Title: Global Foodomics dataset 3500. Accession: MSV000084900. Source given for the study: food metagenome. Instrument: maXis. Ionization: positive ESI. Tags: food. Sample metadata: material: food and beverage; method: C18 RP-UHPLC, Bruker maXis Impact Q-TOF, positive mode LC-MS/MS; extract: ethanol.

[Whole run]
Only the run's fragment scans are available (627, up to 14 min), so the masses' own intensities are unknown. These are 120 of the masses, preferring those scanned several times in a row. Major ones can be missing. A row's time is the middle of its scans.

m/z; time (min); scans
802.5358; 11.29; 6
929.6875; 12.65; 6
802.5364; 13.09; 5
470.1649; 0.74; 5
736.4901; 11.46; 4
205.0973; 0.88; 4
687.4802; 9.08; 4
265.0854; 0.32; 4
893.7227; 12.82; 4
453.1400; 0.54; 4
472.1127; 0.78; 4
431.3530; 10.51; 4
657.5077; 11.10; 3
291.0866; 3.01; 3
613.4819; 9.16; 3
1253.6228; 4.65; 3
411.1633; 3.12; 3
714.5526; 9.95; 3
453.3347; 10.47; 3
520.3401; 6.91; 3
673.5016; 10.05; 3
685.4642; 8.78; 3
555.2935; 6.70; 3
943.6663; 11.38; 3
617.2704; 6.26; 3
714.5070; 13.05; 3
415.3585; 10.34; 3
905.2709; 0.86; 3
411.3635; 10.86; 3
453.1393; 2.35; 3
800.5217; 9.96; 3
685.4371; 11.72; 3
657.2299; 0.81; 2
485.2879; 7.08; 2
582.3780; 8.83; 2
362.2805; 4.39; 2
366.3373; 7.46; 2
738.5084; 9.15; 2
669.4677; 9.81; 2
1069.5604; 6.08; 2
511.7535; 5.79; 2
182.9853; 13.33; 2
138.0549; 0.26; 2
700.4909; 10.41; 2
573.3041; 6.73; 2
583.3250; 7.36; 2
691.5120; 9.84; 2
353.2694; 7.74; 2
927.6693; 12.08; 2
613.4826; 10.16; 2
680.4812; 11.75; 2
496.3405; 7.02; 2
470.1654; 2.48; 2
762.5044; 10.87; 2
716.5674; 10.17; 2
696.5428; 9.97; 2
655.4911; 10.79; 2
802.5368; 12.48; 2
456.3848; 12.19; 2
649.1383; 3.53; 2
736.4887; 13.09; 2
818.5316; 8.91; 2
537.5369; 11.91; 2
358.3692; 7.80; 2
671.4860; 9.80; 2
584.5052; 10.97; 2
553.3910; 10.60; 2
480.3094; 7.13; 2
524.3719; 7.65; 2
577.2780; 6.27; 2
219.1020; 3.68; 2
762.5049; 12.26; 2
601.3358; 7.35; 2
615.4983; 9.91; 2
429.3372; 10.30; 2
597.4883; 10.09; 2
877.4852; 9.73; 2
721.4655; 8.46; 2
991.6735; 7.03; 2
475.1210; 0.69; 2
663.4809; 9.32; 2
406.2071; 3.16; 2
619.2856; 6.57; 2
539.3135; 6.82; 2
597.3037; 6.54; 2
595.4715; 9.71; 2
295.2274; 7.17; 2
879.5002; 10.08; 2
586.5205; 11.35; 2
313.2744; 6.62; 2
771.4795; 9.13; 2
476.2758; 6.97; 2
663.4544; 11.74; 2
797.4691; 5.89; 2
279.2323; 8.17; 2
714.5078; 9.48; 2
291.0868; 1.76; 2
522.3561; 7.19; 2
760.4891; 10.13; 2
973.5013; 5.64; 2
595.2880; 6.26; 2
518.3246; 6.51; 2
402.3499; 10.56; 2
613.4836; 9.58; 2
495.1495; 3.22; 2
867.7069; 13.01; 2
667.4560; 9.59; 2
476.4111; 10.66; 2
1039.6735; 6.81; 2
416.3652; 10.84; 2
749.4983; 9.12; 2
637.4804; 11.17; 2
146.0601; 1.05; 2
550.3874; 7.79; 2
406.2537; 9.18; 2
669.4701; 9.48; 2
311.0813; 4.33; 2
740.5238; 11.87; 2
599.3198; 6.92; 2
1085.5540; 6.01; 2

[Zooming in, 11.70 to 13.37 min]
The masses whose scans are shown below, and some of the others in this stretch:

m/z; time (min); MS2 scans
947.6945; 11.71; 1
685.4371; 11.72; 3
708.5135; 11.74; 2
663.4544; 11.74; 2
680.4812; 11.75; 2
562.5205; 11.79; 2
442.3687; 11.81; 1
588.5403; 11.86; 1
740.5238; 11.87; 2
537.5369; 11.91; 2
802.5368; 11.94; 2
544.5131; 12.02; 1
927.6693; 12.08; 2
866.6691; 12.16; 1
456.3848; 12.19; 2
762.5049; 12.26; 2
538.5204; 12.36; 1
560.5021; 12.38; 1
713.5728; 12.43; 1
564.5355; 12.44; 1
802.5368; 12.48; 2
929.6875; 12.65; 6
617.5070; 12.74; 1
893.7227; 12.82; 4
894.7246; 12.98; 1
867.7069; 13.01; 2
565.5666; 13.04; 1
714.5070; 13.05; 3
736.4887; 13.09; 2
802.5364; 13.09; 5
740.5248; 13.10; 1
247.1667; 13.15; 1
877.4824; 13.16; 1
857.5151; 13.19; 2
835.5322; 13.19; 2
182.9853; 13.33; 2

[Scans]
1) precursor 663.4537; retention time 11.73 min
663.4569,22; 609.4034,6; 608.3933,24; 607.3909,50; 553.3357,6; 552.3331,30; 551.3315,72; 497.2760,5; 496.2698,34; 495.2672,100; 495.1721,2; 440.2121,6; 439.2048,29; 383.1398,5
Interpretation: [M+H]+, C42H63O4P, CC(C)(C)c1ccc(OP(=O)(Oc2ccc(C(C)(C)C)cc2C(C)(C)C)Oc2ccc(C(C)(C)C)cc2C(C)(C)C)c(C(C)(C)C)c1, Tris(2,4-di-tert-butylphenyl)phosphate [level 2].
Fragment ions: 383.1398 C22H24O4P+; 439.2048 C26H32O4P+; 495.2672 C30H40O4P+ (loss of C12H24); 607.3909 C38H56O4P+ (loss of C4H8); 663.4569 precursor

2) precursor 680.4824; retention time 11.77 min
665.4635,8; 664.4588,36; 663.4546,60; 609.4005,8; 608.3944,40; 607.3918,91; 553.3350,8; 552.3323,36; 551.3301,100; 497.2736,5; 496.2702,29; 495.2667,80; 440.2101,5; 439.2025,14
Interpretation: Appears at about the same time as scan 1, and the two masses fit one molecule, C42H63O4P, as [M+H]+ there and [M+NH4]+ here. [M+NH4]+ of C42H63O4P, probably Tris(2,4-di-tert-butylphenyl)phosphate, CC(C)(C)c1ccc(OP(=O)(Oc2ccc(C(C)(C)C)cc2C(C)(C)C)Oc2ccc(C(C)(C)C)cc2C(C)(C)C)c(C(C)(C)C)c1. (p = 0.83). Likely class: Organic phosphoric acids and derivatives.
Fragment ions: 439.2025 C26H32O4P+; 495.2667 C30H40O4P+ (loss of C12H27N); 551.3301 C34H48O4P+ (loss of C8H19N); 607.3918 C38H56O4P+ (loss of C4H11N); 663.4546 C42H64O4P+ (loss of NH3)
Structure candidates for C42H63O4P [M+NH4]+, most likely first: Tris(2,4-di-tert-butylphenyl)phosphate, CC(C)(C)c1ccc(OP(=O)(Oc2ccc(C(C)(C)C)cc2C(C)(C)C)Oc2ccc(C(C)(C)C)cc2C(C)(C)C)c(C(C)(C)C)c1 83%; other 17%

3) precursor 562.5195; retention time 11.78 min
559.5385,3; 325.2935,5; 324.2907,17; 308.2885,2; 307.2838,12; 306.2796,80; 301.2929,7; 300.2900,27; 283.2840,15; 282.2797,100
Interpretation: Likely formula C36H67NO3 ([M+H]+, ion C36H68NO3+). (p = 0.82). Likely class: Fatty Acyls.
Fragment ions: 282.2797 C18H36NO+; 300.2900 C18H38NO2+; 306.2796 C20H36NO+; 324.2907 C20H38NO2+
Structure candidates for C36H67NO3 [M+H]+, most likely first: N-hexadecanoyl-N-(2-hydroxyethyl)octadeca-9,12-dienamide, CCCCCC=CCC=CCCCCCCCC(=O)N(CCO)C(=O)CCCCCCCCCCCCCCC 21%; 2-(hexadecanoylamino)ethyl (9Z,12Z)-octadeca-9,12-dienoate, CCCCCC=CCC=CCCCCCCCC(=O)OCCNC(=O)CCCCCCCCCCCCCCC 16%; other 63%

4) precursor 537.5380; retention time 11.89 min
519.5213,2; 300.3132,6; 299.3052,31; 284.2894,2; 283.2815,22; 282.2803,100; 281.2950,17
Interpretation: Ion formula C34H69N2O2+; adduct and structure open.

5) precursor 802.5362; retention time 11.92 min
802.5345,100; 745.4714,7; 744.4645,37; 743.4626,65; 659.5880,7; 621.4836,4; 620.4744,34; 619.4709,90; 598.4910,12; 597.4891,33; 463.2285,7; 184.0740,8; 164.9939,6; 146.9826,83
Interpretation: [M+Na]+ of PC 36:5, C44H78NO8P. (p = 0.98).
Fragment ions: 146.9826 C2H5NaO4P+; 597.4891 C39H65O4+; 743.4626 C41H69NaO8P+ (loss of C3H9N); 802.5345 precursor

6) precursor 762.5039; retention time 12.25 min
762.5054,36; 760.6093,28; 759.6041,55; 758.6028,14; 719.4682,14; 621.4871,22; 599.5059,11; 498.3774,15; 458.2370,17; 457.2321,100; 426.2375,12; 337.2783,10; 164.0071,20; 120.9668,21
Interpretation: Best ion formula, uncertain: C41H74NNaO8P+. (p = 0.83). Likely class: Glycerophospholipids. A better scan would help confirm this.
Fragment ions: 164.0071 C6H5NaO4+•; 426.2375 C20H38NNaO5P+; 457.2321 C21H39NaO7P+; 762.5054 precursor

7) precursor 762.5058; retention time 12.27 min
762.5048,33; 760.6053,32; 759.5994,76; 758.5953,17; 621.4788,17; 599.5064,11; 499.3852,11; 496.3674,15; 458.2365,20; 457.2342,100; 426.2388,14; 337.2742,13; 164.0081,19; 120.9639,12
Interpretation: Ion formula C41H74NNaO8P+; adduct and structure open. A better scan would help confirm this.

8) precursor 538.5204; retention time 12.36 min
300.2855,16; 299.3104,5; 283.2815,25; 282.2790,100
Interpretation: Likely formula C34H67NO3 ([M+H]+, ion C34H68NO3+). (p = 0.91).
Fragment ions: 282.2790 C18H36NO+

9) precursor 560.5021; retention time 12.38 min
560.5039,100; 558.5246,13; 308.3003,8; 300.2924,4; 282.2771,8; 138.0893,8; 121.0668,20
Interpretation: Elutes with scan 8, and together they fit one molecule, C34H67NO3, as [M+H]+ there and [M+Na]+ here. That would make the ion C34H67NNaO3+.

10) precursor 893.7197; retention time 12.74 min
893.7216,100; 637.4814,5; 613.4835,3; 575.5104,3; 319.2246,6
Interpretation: Best ion formula, uncertain: C55H98NaO7+.
Fragment ions: 319.2246 C18H32NaO3+; 613.4835 C39H65O5+; 637.4814 C39H66NaO5+; 893.7216 precursor

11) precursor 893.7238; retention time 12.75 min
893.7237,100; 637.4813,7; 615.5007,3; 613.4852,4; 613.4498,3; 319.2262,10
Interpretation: Best ion formula, uncertain: C55H98NaO7+.
Fragment ions: 319.2262 C20H31O3+; 613.4852 C39H65O5+; 615.5007 C39H67O5+; 637.4813 C39H66NaO5+; 893.7237 precursor

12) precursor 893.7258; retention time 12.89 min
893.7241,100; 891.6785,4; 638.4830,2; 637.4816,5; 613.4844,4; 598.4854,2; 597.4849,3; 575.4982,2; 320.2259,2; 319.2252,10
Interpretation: Best ion formula, uncertain: C55H98NaO7+.
Fragment ions: 319.2252 C18H32NaO3+; 597.4849 C37H66NaO4+; 613.4844 C39H65O5+; 637.4816 C39H66NaO5+; 893.7241 precursor

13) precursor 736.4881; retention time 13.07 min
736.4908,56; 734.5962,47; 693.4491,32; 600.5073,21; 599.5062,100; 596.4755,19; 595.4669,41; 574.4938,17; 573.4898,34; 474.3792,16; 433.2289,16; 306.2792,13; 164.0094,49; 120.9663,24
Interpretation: Ion formula C39H72NNaO8P+; adduct and structure open.

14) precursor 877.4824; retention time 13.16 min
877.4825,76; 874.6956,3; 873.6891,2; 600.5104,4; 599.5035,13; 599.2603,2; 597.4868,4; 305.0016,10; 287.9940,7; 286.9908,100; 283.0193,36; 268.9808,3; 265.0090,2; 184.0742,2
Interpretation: Ion formula C45H75NaO13P+; adduct and structure open. A better scan would help confirm this.

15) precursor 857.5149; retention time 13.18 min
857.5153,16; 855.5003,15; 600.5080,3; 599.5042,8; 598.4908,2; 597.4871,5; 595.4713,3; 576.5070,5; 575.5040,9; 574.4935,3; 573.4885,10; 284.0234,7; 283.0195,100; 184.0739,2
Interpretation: [M+Na]+ of PI 34:2, C43H79O13P. (p = 0.96).
Fragment ions: 283.0195 C6H13NaO9P+; 573.4885 C37H65O4+; 575.5040 C37H67O4+; 599.5042 C39H67O4+; 857.5153 precursor

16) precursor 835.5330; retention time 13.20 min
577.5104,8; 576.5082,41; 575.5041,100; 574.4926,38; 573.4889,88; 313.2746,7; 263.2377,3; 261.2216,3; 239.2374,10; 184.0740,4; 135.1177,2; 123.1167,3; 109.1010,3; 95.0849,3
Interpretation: Appears at about the same time as scan 15, and the two masses fit one molecule, C43H79O13P, as [M+Na]+ there and [M+H]+ here. A weak lead: PI 34:2, C43H79O13P, [M+H]+. (p = 0.59).
Fragment ions: 239.2374 C16H31O+; 313.2746 C19H37O3+; 573.4889 C37H65O4+; 575.5041 C37H67O4+

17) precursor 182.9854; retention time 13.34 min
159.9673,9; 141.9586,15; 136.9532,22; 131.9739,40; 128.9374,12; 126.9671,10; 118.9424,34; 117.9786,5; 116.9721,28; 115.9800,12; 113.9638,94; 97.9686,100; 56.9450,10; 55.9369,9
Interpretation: Likely inorganic or metal-containing ion. (p = 0.80)

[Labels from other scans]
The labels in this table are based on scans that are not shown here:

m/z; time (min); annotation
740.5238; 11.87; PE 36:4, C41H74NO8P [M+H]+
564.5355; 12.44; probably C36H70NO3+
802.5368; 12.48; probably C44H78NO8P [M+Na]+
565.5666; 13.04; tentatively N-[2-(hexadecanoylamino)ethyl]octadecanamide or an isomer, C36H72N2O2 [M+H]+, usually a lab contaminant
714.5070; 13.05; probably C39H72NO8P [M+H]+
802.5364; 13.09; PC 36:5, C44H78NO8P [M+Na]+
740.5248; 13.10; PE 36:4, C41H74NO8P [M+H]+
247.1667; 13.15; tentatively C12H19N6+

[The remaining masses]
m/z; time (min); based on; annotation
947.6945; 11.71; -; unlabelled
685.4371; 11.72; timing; probably [M+Na]+ of the molecule that gives 663.4544 (putatively Tris(2,4-di-tert-butylphenyl)phosphate), usually a lab contaminant
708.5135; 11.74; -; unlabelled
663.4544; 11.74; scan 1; putatively Tris(2,4-di-tert-butylphenyl)phosphate, C42H63O4P [M+H]+, usually a lab contaminant
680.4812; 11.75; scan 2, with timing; probably [M+NH4]+ of the molecule that gives 663.4544 (putatively Tris(2,4-di-tert-butylphenyl)phosphate), usually a lab contaminant
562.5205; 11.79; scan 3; probably C36H67NO3 [M+H]+
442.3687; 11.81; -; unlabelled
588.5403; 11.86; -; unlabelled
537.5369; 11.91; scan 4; probably C34H69N2O2+
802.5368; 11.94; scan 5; PC 36:5, C44H78NO8P [M+Na]+
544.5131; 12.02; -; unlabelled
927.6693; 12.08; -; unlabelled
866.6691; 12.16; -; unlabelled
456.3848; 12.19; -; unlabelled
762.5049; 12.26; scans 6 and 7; tentatively C41H74NNaO8P+
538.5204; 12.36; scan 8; probably C34H67NO3 [M+H]+
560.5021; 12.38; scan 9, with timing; probably [M+Na]+ of the molecule that gives 538.5204 (C34H67NO3)
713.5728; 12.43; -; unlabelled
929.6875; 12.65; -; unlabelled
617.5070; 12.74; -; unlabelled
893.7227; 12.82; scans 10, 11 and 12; tentatively C55H98NaO7+
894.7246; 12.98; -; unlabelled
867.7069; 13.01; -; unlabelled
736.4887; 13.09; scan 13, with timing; probably [M+Na]+ of the molecule that gives 714.5070 (C39H72NO8P)
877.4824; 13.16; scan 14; probably C45H75NaO13P+
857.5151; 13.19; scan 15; PI 34:2, C43H79O13P [M+Na]+
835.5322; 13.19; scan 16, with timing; probably [M+H]+ of the molecule that gives 857.5151 (PI 34:2)
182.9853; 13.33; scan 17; probably an inorganic or metal-containing ion

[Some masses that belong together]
- At 11.74 min, 3 masses probably come from one molecule, putatively Tris(2,4-di-tert-butylphenyl)phosphate (C42H63O4P), usually a lab contaminant: 663.4544 [M+H]+, 685.4371 [M+Na]+ and 680.4812 [M+NH4]+.
- At 12.36 min, 2 masses probably come from one molecule, C34H67NO3: 538.5204 [M+H]+ and 560.5021 [M+Na]+.
- At 13.05 min, 2 masses probably come from one molecule, C39H72NO8P: 714.5070 [M+H]+ and 736.4887 [M+Na]+.
- At 13.19 min, 2 masses probably come from one molecule, PI 34:2 (C43H79O13P): 857.5151 [M+Na]+ and 835.5322 [M+H]+.